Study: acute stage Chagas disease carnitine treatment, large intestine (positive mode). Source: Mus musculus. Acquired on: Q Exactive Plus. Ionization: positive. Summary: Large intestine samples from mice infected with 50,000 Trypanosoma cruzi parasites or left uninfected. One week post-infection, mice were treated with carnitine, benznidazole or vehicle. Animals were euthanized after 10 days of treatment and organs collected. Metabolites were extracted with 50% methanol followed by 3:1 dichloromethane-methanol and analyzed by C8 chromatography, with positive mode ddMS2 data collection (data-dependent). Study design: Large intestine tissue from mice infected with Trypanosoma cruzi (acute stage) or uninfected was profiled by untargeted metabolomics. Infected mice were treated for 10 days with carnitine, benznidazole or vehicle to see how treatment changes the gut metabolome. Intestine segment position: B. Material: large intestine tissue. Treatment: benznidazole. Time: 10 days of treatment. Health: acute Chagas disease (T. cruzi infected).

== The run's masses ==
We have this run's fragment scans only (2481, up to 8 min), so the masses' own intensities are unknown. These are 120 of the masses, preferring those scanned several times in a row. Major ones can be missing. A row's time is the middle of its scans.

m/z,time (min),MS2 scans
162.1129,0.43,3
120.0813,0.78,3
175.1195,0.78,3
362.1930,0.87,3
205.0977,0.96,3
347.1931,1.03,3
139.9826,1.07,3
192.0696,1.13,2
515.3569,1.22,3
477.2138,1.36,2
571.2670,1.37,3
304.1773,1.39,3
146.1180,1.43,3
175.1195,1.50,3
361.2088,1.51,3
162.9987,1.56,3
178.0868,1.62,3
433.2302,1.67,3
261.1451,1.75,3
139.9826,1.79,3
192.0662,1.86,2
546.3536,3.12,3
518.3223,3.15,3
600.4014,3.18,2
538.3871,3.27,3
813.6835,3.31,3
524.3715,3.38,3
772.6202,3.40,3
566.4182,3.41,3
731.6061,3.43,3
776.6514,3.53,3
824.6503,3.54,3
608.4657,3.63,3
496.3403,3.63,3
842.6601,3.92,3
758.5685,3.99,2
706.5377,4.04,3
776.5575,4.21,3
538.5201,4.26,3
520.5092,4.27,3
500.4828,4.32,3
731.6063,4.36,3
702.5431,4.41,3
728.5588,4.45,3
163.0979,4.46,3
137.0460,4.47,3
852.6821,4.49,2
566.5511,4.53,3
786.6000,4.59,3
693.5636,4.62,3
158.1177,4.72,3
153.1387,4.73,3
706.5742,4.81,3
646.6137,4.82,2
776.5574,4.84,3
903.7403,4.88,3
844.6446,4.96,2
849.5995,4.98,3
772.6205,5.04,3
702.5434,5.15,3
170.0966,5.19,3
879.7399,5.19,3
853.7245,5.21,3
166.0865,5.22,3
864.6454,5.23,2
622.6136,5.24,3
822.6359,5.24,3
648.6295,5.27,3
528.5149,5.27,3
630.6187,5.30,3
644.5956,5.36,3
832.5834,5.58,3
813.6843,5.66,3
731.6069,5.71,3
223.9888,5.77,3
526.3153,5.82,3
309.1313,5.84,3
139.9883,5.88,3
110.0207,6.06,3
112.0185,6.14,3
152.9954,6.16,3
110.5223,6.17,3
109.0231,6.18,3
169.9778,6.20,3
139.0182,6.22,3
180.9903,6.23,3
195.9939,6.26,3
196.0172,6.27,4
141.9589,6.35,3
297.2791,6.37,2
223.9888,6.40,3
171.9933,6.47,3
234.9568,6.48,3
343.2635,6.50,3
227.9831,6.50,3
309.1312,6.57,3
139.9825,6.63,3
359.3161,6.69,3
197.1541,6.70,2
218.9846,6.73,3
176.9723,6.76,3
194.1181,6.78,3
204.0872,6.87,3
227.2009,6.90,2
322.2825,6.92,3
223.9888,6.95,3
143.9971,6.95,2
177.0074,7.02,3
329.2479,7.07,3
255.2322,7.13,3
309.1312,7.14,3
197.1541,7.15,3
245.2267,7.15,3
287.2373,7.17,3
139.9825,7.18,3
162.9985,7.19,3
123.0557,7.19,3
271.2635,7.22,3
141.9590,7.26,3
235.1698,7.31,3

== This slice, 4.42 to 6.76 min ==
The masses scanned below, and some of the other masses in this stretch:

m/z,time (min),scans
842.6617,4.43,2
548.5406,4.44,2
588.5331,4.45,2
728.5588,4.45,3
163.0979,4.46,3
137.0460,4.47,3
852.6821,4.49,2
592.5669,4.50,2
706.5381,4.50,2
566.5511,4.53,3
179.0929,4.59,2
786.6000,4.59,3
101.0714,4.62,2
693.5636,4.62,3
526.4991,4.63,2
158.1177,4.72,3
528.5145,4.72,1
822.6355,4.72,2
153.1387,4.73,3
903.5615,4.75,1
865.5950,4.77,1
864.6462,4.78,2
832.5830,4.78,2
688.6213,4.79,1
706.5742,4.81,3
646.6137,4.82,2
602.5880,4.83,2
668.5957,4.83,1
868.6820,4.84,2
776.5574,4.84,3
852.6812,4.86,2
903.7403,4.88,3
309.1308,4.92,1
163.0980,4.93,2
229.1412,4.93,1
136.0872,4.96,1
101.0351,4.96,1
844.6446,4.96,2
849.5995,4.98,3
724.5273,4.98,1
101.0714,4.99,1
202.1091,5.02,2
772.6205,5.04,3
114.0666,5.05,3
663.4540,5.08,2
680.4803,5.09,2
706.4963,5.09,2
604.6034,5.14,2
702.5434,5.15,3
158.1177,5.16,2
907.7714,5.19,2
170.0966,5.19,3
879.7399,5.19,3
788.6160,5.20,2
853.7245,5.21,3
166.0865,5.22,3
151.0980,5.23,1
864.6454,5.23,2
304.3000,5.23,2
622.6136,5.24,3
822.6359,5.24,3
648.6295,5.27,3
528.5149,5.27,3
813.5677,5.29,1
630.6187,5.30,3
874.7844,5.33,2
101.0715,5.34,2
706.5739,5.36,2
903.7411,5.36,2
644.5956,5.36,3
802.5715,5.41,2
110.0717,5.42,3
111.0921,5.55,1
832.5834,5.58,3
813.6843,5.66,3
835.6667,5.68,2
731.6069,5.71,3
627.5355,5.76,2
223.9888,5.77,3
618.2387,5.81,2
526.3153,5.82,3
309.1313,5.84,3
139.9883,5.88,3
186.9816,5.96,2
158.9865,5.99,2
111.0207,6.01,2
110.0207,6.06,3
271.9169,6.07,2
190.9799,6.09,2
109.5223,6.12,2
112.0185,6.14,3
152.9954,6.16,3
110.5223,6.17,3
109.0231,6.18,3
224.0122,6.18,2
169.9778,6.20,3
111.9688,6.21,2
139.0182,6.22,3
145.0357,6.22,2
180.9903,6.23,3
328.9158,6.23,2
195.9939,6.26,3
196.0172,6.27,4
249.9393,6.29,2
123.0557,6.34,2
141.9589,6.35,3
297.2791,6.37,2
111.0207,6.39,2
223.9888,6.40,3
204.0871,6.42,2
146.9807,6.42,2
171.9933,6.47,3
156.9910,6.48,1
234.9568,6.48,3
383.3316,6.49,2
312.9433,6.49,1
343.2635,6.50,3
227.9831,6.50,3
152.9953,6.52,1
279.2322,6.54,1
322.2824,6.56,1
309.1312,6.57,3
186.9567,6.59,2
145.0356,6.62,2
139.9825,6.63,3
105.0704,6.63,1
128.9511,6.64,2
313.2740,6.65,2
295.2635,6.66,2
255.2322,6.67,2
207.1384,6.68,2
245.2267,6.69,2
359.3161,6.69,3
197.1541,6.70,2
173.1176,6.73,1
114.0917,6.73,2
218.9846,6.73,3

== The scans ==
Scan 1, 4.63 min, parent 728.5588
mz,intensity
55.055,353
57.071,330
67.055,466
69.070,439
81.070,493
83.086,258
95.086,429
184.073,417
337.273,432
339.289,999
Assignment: Composition C39H80NNaO7P+; not identified further. (p = 0.92). Class: Glycerophospholipids. This ion alone may not settle the call.
Fragment ions: 95.086: C7H11+; 83.086: C6H11+; 81.070: C6H9+; 69.070: C5H9+; 67.055: C5H7+; 57.071: C4H9+; 55.055: C4H7+

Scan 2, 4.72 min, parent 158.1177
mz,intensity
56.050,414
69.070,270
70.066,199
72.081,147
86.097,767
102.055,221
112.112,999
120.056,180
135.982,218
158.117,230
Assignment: Likely formula C8H15NO2 ([M+H]+, ion C8H16NO2+). (p = 0.85).
Fragment ions: 158.117: precursor; 112.112: C7H14N+; 102.055: C4H8NO2+; 86.097: C5H12N+; 72.081: C4H10N+; 70.066: C4H8N+; 69.070: C5H9+; 56.050: C3H6N+
Candidates for C8H15NO2 [M+H]+, with the chance of each: 2-(ethenylamino)-4-methylpentanoic acid, C=CNC(CC(C)C)C(=O)O: 0.13; 2-methyl-4-(2-methylpropyl)-1,3-oxazolidin-5-one, CC(C)CC1NC(C)OC1=O: 0.04; not listed: 0.83

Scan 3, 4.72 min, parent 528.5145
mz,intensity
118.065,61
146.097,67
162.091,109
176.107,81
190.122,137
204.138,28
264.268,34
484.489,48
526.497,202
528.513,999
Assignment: Formula candidates: C36H66NO+, score 0.84. The first would be C36H65NO as [M+H]+. Under C36H66NO+: assigned product ions: 484.489 C34H62N+, 264.268 C18H34N+, 204.138 C13H18NO+, 190.122 C12H16NO+, 176.107 C11H14NO+, 162.091 C10H12NO+, 146.097 C10H12N+, 118.065 C8H8N+.

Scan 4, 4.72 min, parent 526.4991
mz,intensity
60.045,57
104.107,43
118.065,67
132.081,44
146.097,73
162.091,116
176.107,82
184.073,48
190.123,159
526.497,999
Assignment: Formula candidates: C36H64NO+, score 0.83. The first would be C36H63NO as [M+H]+. Under C36H64NO+: assigned product ions: 190.123 C12H16NO+, 176.107 C11H14NO+, 162.091 C10H12NO+, 146.097 C10H12N+, 132.081 C9H10N+, 118.065 C8H8N+, 104.107 C5H14NO+, 60.045 C2H6NO+.

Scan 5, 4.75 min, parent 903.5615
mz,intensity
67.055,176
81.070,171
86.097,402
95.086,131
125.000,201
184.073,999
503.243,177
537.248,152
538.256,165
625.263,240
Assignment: By mass alone: 95.086 C7H11+, 86.097 C5H12N+, 81.070 C6H9+, 67.055 C5H7+.

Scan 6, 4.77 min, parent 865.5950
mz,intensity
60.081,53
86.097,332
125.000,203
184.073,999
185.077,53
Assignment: By mass alone: 86.097 C5H12N+, 60.081 C3H10N+.

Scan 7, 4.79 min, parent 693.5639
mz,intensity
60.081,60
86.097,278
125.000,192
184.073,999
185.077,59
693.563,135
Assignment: A weak lead: PC O-30:0, C38H78NO7P, [M+H]+. What was isolated is the M+1 isotope of that ion. (p = 0.59)

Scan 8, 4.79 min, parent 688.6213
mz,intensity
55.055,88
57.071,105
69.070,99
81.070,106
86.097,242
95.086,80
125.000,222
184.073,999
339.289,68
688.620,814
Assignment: By mass alone: 95.086 C7H11+, 86.097 C5H12N+, 81.070 C6H9+, 69.070 C5H9+, 57.071 C4H9+, 55.055 C4H7+.

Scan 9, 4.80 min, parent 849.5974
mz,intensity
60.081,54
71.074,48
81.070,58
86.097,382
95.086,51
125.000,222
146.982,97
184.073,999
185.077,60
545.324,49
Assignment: By mass alone: 95.086 C7H11+, 86.097 C5H12N+, 81.070 C6H9+, 60.081 C3H10N+.

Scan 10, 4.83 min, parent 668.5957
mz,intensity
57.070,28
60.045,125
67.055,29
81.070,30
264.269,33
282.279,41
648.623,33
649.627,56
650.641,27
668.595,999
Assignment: Likely the lipid Cer 42:3;O2 (C42H79NO3, [M+Na]+). This ion alone may not settle the call. (p = 0.87).
Fragment ions: 668.595: precursor; 282.279: C18H36NO+; 264.269: C18H34N+; 81.070: C6H9+; 67.055: C5H7+; 60.045: C2H6NO+; 57.070: C4H9+

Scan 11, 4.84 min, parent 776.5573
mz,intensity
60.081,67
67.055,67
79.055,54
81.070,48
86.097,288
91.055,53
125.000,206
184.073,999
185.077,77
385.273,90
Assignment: Tentative composition C45H79NO7P+. (p = 0.85).
Fragment ions: 184.073: C5H15NO4P+; 125.000: C2H6O4P+; 91.055: C7H7+; 86.097: C5H12N+; 81.070: C6H9+; 79.055: C6H7+; 67.055: C5H7+; 60.081: C3H10N+

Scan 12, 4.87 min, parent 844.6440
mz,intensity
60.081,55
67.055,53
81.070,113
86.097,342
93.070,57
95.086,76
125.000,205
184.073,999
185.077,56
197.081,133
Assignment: Tentative composition C45H92NNaO9P+. This ion alone may not settle the call. (p = 0.51).
Fragment ions: 197.081: C10H13O4+; 95.086: C7H11+; 93.070: C7H9+; 86.097: C5H12N+; 81.070: C6H9+; 67.055: C5H7+; 60.081: C3H10N+

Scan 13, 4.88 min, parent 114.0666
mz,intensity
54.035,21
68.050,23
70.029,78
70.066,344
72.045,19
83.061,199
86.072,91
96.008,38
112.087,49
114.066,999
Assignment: Composition C4H8N3O+; not identified further.

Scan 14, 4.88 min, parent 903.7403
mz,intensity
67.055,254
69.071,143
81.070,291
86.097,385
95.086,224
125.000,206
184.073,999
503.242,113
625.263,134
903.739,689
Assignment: By mass alone: 95.086 C7H11+, 86.097 C5H12N+, 81.070 C6H9+, 69.071 C5H9+, 67.055 C5H7+.

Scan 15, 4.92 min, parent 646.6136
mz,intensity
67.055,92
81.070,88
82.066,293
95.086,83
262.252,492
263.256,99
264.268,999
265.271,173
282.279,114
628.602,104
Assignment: Appears at about the same time as scan 10, and the two masses fit one molecule, C42H79NO3, as [M+Na]+ there and [M+H]+ here. Fragments are those of a ceramide. Mass fits Cer 42:3;O2, C42H79NO3, as [M+H]+.
Fragment ions: 628.602: C42H78NO2+; 282.279: C18H36NO+; 264.268: C18H34N+; 262.252: C18H32N+; 95.086: C7H11+; 82.066: C5H8N+; 81.070: C6H9+; 67.055: C5H7+

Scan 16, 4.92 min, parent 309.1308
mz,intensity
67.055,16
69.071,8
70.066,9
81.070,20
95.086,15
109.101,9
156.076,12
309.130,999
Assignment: Tentative composition C11H21N2O8+. The call may need more than this one scan. (p = 0.57).
Fragment ions: 309.130: precursor; 109.101: C8H13+; 95.086: C7H11+; 81.070: C6H9+; 70.066: C4H8N+; 69.071: C5H9+; 67.055: C5H7+
Candidates for C11H20N2O8 [M+H]+, with the chance of each: NC(=O)CCC(NCC(=O)C(O)C(O)C(O)CO)C(=O)O: 0.26; not listed: 0.74

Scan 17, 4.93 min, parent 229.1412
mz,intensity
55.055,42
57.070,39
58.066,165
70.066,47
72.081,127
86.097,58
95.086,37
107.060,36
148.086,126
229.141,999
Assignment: By mass alone: 107.060 C6H7N2+, 86.097 C5H12N+, 72.081 C4H10N+, 70.066 C4H8N+, 58.066 C3H8N+, 57.070 C4H9+. Often a marker: 86.097 (leucine or isoleucine immonium), 70.066 (proline immonium); isomers are possible.

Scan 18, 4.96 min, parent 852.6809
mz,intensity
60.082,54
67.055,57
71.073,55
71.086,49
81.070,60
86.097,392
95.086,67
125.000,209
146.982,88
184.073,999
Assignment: A weak lead: PC O-42:4, C50H94NO7P, [M+H]+. (p = 0.67).
Fragment ions: 184.073: C5H15NO4P+; 125.000: C2H6O4P+; 95.086: C7H11+; 86.097: C5H12N+; 81.070: C6H9+; 71.086: C5H11+; 67.055: C5H7+; 60.082: C3H10N+

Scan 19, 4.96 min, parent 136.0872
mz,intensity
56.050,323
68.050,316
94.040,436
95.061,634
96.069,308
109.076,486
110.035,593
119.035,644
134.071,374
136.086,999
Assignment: Composition C7H10N3+; not identified further. (p = 0.95).
Fragment ions: 136.086: precursor; 109.076: C6H9N2+; 95.061: C5H7N2+; 94.040: C4H4N3+; 68.050: C4H6N+; 56.050: C3H6N+

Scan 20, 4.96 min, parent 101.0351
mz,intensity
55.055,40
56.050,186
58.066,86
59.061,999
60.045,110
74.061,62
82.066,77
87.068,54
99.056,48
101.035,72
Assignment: Likely formula C3H4N2O2 ([M+H]+, ion C3H5N2O2+). Some main peaks are unassigned, so the spectrum may be mixed.

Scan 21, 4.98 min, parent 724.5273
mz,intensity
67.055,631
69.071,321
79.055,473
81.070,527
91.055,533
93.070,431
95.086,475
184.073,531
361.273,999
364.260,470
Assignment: Likely the lipid PE O-34:2 (C39H76NO7P, [M+Na]+). This ion alone may not settle the call. (p = 0.84).
Fragment ions: 95.086: C7H11+; 93.070: C7H9+; 91.055: C7H7+; 81.070: C6H9+; 79.055: C6H7+; 69.071: C5H9+; 67.055: C5H7+

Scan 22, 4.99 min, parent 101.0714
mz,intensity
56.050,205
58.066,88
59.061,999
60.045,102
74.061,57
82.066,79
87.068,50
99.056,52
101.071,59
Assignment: Likely formula C4H8N2O ([M+H]+, ion C4H9N2O+). (p = 0.82).
Fragment ions: 101.071: precursor; 74.061: C3H8NO+; 60.045: C2H6NO+; 59.061: C2H7N2+; 58.066: C3H8N+; 56.050: C3H6N+

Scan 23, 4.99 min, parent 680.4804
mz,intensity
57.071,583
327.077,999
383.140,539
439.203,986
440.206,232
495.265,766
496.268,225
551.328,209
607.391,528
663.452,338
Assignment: [M+NH4]+ of C42H63O4P, probably Tris(2,4-di-tert-butylphenyl)phosphate, CC(C)(C)c1ccc(OP(=O)(Oc2ccc(C(C)(C)C)cc2C(C)(C)C)Oc2ccc(C(C)(C)C)cc2C(C)(C)C)c(C(C)(C)C)c1. (p = 0.72).
Fragment ions: 663.452: C42H64O4P+; 607.391: C38H56O4P+; 551.328: C34H48O4P+; 495.265: C30H40O4P+; 439.203: C26H32O4P+; 383.140: C22H24O4P+; 327.077: C18H16O4P+; 57.071: C4H9+
Candidates for C42H63O4P [M+NH4]+, with the chance of each: Tris(2,4-di-tert-butylphenyl)phosphate, CC(C)(C)c1ccc(OP(=O)(Oc2ccc(C(C)(C)C)cc2C(C)(C)C)Oc2ccc(C(C)(C)C)cc2C(C)(C)C)c(C(C)(C)C)c1: 0.72; not listed: 0.28

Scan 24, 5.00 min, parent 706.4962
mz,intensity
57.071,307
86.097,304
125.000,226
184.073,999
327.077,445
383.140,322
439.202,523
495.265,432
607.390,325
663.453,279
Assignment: By mass alone: 86.097 C5H12N+, 57.071 C4H9+.

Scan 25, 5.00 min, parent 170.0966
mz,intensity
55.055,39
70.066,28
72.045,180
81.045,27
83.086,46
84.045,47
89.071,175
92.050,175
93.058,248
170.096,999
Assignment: Composition C12H12N+; not identified further.

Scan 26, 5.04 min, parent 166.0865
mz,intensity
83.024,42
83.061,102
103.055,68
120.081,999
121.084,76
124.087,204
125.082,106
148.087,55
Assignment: [M+H]+ of C9H11NO2, probably Phenylalanine, NC(Cc1ccccc1)C(=O)O. (p = 0.88).
Fragment ions: 120.081: C8H10N+ phenylalanine immonium; 103.055: C8H7+
Candidates for C9H11NO2 [M+H]+, with the chance of each: Phenylalanine, NC(Cc1ccccc1)C(=O)O: 0.88; not listed: 0.12

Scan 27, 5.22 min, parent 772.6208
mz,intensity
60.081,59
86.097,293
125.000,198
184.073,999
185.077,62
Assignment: ether phosphatidylcholine; PC O-36:2; C44H86NO7P; [M+H]+.
Fragment ions: 184.073: C5H15NO4P+; 125.000: C2H6O4P+; 86.097: C5H12N+; 60.081: C3H10N+

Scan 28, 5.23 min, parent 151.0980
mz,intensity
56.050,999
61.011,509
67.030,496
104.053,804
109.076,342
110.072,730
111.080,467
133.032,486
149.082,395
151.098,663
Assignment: Composition C7H11N4+; not identified further. (p = 0.92).
Fragment ions: 151.098: precursor; 110.072: C5H8N3+; 109.076: C6H9N2+; 67.030: C3H3N2+; 56.050: C3H6N+

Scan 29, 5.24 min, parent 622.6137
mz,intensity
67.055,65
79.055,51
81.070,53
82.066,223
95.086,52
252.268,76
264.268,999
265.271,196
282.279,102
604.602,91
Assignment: Fragments are those of a ceramide. Mass fits Cer 18:1;O2/22:0, C40H79NO3, as [M+H]+.
Fragment ions: 604.602: C40H78NO2+; 282.279: C18H36NO+; 264.268: C18H34N+; 252.268: C17H34N+; 95.086: C7H11+; 82.066: C5H8N+; 81.070: C6H9+; 79.055: C6H7+; 67.055: C5H7+

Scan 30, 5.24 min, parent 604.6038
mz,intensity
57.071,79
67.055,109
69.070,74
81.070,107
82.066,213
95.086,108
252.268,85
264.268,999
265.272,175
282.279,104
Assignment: Lipid: Cer 18:1;O2/22:0 (C40H79NO3, [M+H-H2O]+).
Fragment ions: 282.279: C18H36NO+; 264.268: C18H34N+; 252.268: C17H34N+; 95.086: C7H11+; 82.066: C5H8N+; 81.070: C6H9+; 69.070: C5H9+; 67.055: C5H7+; 57.071: C4H9+

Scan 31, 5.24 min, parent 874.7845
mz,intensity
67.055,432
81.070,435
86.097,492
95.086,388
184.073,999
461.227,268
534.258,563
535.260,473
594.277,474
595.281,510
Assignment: Formula only (level 4): ion C55H104NO6+; adduct uncertain.
Fragment ions: 95.086: C7H11+; 86.097: C5H12N+; 81.070: C6H9+; 67.055: C5H7+

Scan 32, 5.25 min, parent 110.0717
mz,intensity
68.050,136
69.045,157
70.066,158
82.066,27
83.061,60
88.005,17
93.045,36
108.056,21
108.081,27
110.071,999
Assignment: Composition C5H8N3+; not identified further. (p = 1.00).
Fragment ions: 110.071: precursor; 93.045: C5H5N2+; 83.061: C4H7N2+; 70.066: C4H8N+; 69.045: C3H5N2+; 68.050: C4H6N+

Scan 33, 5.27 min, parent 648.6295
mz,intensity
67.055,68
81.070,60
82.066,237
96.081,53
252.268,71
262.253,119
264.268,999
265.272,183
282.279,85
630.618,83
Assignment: Fragments are those of a ceramide. Mass fits Cer 18:1;O2/24:1, C42H81NO3, as [M+H]+.
Fragment ions: 630.618: C42H80NO2+; 282.279: C18H36NO+; 264.268: C18H34N+; 262.253: C18H32N+; 252.268: C17H34N+; 96.081: C6H10N+; 82.066: C5H8N+; 81.070: C6H9+; 67.055: C5H7+

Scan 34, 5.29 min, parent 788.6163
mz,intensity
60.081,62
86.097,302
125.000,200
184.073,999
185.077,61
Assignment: phosphatidylcholine; PC 36:1; C44H86NO8P; [M+H]+. Sum composition; the individual chains are not resolved.
Fragment ions: 184.073: C5H15NO4P+; 125.000: C2H6O4P+; 86.097: C5H12N+; 60.081: C3H10N+

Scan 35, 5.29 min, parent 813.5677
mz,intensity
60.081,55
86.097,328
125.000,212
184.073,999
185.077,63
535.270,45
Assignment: By mass alone: 86.097 C5H12N+, 60.081 C3H10N+.

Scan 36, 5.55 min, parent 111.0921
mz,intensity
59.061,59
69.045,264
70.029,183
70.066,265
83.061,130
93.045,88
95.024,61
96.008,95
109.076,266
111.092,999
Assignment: Composition C6H11N2+; not identified further. (p = 0.96).
Fragment ions: 111.092: precursor; 83.061: C4H7N2+; 70.066: C4H8N+; 69.045: C3H5N2+; 59.061: C2H7N2+

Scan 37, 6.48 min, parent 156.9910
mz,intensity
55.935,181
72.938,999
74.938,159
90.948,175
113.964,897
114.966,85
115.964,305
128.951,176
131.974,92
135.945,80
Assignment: Reads as inorganic or metal-containing ion. (p = 0.80)

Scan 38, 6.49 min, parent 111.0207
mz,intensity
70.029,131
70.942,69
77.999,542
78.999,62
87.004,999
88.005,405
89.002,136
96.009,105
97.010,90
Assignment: By mass alone: 96.009 C4H2NO2+.

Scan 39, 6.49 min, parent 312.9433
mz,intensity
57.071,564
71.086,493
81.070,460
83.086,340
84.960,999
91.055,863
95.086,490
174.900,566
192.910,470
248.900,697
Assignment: Reads as inorganic or metal-containing ion. This scan alone may not settle the call. (p = 0.78)

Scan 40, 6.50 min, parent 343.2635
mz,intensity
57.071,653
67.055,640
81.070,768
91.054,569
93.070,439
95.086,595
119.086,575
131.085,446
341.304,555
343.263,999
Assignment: By mass alone: 131.085 C10H11+, 119.086 C9H11+, 95.086 C7H11+, 93.070 C7H9+, 91.054 C7H7+, 81.070 C6H9+, 67.055 C5H7+, 57.071 C4H9+. Often a marker: 91.054 (benzyl or tropylium); isomers are possible.

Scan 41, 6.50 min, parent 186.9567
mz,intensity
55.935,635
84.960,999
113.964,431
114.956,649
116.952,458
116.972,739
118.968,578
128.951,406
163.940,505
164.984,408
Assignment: Reads as inorganic or metal-containing ion. (p = 0.80)

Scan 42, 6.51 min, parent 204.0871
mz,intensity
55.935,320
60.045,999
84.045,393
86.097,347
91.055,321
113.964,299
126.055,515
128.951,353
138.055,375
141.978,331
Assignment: Tentative composition C8H14NO5+. (p = 0.81).
Fragment ions: 138.055: C7H8NO2+; 126.055: C6H8NO2+; 91.055: C7H7+; 86.097: C5H12N+; 84.045: C4H6NO+; 60.045: C2H6NO+
Candidates, with the chance of each: [(3S,4S,5R)-4-acetamido-5-hydroxyoxolan-3-yl] acetate, CC(=O)NC1C(O)OCC1OC(C)=O as [M+H]+: 0.04; N-acetylglucosamine, CC(=O)NC1C(O)OC(CO)C(O)C1O as [M+H-H2O]+: 0.03; 2-Acetamidoglucal, CC(=O)NC1=COC(CO)C(O)C1O as [M+H]+: 0.03; not listed: 0.90

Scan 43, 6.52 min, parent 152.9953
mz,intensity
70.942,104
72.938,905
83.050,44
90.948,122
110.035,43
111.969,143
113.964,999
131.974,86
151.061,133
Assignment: Reads as inorganic or metal-containing ion. (p = 0.80)

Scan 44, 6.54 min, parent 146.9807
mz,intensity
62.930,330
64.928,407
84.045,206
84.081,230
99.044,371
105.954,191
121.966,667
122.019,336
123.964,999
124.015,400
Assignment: Reads as inorganic or metal-containing ion. This scan alone may not settle the call. (p = 0.72)

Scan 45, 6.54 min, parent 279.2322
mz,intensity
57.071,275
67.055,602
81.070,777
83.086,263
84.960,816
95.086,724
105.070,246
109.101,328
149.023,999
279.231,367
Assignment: Composition C18H31O2+; not identified further. (p = 1.00).
Fragment ions: 279.231: precursor; 109.101: C8H13+; 105.070: C8H9+; 95.086: C7H11+; 83.086: C6H11+; 81.070: C6H9+; 67.055: C5H7+; 57.071: C4H9+

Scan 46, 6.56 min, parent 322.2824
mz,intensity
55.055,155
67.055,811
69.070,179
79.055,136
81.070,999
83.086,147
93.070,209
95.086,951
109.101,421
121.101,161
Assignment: By mass alone: 121.101 C9H13+, 109.101 C8H13+, 95.086 C7H11+, 93.070 C7H9+, 83.086 C6H11+, 81.070 C6H9+, 79.055 C6H7+, 69.070 C5H9+, 67.055 C5H7+, 55.055 C4H7+.

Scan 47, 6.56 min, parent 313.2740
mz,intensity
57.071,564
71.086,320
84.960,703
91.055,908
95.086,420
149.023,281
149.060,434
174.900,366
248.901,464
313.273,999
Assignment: A weak lead: MG 16:0, C19H38O4, [M+H-H2O]+. (p = 0.53).
Fragment ions: 313.273: precursor; 95.086: C7H11+; 91.055: C7H7+; 71.086: C5H11+; 57.071: C4H9+

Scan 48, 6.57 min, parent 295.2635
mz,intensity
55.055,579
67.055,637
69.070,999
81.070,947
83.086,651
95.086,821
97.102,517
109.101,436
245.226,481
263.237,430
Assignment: A weak lead: FA 18:1;O methyl ester, C19H36O3, [M+H-H2O]+. (p = 0.65).
Fragment ions: 263.237: C18H31O+; 245.226: C18H29+; 109.101: C8H13+; 97.102: C7H13+; 95.086: C7H11+; 83.086: C6H11+; 81.070: C6H9+; 69.070: C5H9+; 67.055: C5H7+; 55.055: C4H7+

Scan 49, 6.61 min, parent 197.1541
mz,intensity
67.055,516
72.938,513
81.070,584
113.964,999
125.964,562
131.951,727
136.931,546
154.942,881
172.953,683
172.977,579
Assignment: By mass alone: 81.070 C6H9+, 67.055 C5H7+.

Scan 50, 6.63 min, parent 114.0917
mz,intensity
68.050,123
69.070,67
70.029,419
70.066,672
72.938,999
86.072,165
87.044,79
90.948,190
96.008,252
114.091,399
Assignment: Likely formula C6H11NO ([M+H]+, ion C6H12NO+).

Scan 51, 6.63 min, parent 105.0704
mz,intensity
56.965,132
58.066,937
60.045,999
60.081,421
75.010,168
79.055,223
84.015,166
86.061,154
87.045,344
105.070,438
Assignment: Tentative composition C8H9+. May be an in-source fragment. Some main peaks are unassigned, so the spectrum may be mixed.

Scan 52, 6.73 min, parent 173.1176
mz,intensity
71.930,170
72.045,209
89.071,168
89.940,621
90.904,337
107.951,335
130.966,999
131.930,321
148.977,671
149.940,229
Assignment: Tentative composition C9H17O3+. The call may need more than this one scan. Some main peaks are unassigned, so the spectrum may be mixed.

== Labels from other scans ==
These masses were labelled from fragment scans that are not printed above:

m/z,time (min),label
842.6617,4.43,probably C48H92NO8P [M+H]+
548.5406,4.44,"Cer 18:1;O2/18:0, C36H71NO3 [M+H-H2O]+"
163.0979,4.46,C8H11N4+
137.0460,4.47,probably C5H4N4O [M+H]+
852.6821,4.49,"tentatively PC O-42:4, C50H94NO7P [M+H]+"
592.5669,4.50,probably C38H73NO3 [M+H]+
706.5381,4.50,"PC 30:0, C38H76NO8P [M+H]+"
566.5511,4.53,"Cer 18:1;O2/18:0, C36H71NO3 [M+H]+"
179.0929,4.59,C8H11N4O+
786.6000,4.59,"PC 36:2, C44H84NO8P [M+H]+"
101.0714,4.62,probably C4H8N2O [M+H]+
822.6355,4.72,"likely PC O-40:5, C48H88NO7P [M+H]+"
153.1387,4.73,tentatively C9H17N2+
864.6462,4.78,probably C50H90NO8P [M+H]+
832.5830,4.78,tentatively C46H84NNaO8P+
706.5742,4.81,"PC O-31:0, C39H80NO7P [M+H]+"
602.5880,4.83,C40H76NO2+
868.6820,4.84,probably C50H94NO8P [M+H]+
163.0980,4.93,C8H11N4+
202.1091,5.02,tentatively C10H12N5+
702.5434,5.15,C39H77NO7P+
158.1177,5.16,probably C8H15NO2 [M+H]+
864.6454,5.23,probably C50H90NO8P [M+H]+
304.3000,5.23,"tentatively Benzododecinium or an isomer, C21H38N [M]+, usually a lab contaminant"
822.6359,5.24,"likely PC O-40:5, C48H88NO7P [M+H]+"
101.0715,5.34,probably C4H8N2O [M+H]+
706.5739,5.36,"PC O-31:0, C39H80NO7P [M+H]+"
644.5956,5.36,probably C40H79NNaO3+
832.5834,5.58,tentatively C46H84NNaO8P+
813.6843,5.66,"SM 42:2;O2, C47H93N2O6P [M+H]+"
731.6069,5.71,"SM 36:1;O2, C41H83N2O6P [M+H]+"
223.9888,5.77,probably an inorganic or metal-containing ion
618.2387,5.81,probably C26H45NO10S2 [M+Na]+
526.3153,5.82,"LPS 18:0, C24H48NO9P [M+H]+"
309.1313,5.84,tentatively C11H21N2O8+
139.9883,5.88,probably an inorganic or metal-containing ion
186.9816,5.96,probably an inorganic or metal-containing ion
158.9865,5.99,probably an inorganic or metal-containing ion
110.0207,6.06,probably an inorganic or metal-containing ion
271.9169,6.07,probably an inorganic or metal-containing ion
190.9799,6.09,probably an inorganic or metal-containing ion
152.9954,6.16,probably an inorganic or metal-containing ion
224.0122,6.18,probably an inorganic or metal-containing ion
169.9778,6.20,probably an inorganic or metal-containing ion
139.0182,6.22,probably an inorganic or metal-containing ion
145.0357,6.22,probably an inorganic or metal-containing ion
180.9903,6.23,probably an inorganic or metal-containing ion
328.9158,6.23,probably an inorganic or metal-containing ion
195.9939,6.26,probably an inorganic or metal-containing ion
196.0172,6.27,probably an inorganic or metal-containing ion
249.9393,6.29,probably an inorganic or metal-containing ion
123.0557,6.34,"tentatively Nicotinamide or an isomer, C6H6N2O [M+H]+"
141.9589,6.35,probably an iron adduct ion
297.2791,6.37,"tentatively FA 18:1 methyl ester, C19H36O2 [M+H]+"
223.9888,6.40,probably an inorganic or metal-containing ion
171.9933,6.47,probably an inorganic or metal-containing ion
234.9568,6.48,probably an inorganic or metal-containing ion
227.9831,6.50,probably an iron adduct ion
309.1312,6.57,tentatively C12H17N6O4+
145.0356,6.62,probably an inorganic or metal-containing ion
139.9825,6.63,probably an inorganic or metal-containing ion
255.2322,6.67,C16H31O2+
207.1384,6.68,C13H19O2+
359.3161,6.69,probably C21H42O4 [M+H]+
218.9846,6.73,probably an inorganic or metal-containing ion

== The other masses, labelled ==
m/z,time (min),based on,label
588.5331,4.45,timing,probably [M+Na]+ of the molecule that gives 566.5511 (Cer 18:1;O2/18:0)
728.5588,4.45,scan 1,probably C39H80NNaO7P+
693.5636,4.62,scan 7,perhaps an isotope peak of C38H79NO7P+
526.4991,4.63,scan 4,unknown
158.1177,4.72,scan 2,probably C8H15NO2 [M+H]+
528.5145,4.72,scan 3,unknown
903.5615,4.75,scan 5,unknown
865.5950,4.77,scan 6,unknown
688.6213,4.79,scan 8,unknown
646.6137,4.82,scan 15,"Cer 42:3;O2, C42H79NO3 [M+H]+"
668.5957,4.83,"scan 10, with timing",probably [M+Na]+ of the molecule that gives 646.6137 (Cer 42:3;O2)
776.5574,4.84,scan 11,tentatively C45H79NO7P+
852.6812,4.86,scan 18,"tentatively PC O-42:4, C50H94NO7P [M+H]+"
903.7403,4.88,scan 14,unknown
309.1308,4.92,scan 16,tentatively C11H21N2O8+
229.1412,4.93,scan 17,unknown
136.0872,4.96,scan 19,C7H10N3+
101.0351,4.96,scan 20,probably C3H4N2O2 [M+H]+ (the spectrum may be mixed)
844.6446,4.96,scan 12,tentatively C45H92NNaO9P+
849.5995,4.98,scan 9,unknown
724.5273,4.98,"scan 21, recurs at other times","likely PE O-34:2, C39H76NO7P [M+Na]+ (perhaps background, or a peak's tail)"
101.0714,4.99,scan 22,probably C4H8N2O [M+H]+
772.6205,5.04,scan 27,"PC O-36:2, C44H86NO7P [M+H]+"
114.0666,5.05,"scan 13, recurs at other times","probably C4H8N3O+ (perhaps background, or a peak's tail)"
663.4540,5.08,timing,"probably [M+H]+ of the molecule that gives 680.4803 (likely Tris(2,4-di-tert-butylphenyl)phosphate), usually a lab contaminant"
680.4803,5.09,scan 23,"likely Tris(2,4-di-tert-butylphenyl)phosphate, C42H63O4P [M+NH4]+, usually a lab contaminant"
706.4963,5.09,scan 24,unknown
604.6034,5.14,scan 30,"Cer 18:1;O2/22:0, C40H79NO3 [M+H-H2O]+"
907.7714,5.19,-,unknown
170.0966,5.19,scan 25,probably C12H12N+
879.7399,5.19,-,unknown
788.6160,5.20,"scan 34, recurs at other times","PC 36:1, C44H86NO8P [M+H]+ (perhaps background, or a peak's tail)"
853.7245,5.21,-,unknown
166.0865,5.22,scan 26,"likely Phenylalanine, C9H11NO2 [M+H]+"
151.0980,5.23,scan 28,C7H11N4+
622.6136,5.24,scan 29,"Cer 18:1;O2/22:0, C40H79NO3 [M+H]+"
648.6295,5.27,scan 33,"Cer 18:1;O2/24:1, C42H81NO3 [M+H]+"
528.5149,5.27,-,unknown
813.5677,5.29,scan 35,unknown
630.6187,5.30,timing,probably [M+H-H2O]+ of the molecule that gives 648.6295 (Cer 18:1;O2/24:1)
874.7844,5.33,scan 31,C55H104NO6+
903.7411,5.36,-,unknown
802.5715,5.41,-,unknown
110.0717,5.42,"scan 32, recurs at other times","C5H8N3+ (perhaps background, or a peak's tail)"
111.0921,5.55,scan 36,C6H11N2+
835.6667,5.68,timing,probably [M+Na]+ of the molecule that gives 813.6843 (SM 42:2;O2)
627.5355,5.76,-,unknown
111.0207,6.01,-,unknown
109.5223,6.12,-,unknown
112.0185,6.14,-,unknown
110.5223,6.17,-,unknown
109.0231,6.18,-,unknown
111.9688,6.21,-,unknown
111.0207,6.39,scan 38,unknown
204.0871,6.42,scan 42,tentatively C8H14NO5+
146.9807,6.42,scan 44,probably an inorganic or metal-containing ion
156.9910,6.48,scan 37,probably an inorganic or metal-containing ion
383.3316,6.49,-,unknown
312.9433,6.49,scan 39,probably an inorganic or metal-containing ion
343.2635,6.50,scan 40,unknown
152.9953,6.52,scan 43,probably an inorganic or metal-containing ion
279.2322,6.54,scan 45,C18H31O2+
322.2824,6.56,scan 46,unknown
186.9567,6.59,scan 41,probably an inorganic or metal-containing ion
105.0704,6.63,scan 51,tentatively C8H9+ (the spectrum may be mixed)
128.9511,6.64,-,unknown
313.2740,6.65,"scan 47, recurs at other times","tentatively MG 16:0, C19H38O4 [M+H-H2O]+ (perhaps background, or a peak's tail)"
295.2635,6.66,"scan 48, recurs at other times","tentatively FA 18:1;O methyl ester, C19H36O3 [M+H-H2O]+ (perhaps background, or a peak's tail)"
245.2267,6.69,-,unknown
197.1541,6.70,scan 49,unknown
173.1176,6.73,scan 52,tentatively C9H17O3+ (the spectrum may be mixed)
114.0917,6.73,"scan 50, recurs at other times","probably C6H11NO [M+H]+ (perhaps background, or a peak's tail)"

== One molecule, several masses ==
- At 4.53 min, 2 masses probably come from one molecule, Cer 18:1;O2/18:0 (C36H71NO3): 566.5511 [M+H]+ and 588.5331 [M+Na]+.
- At 4.82 min, 2 masses probably come from one molecule, Cer 42:3;O2 (C42H79NO3): 646.6137 [M+H]+ and 668.5957 [M+Na]+.
- At 5.09 min, 2 masses probably come from one molecule, likely Tris(2,4-di-tert-butylphenyl)phosphate (C42H63O4P), usually a lab contaminant: 680.4803 [M+NH4]+ and 663.4540 [M+H]+.
- At 5.27 min, 2 masses probably come from one molecule, Cer 18:1;O2/24:1 (C42H81NO3): 648.6295 [M+H]+ and 630.6187 [M+H-H2O]+.
- At 5.66 min, 2 masses probably come from one molecule, SM 42:2;O2 (C47H93N2O6P): 813.6843 [M+H]+ and 835.6667 [M+Na]+.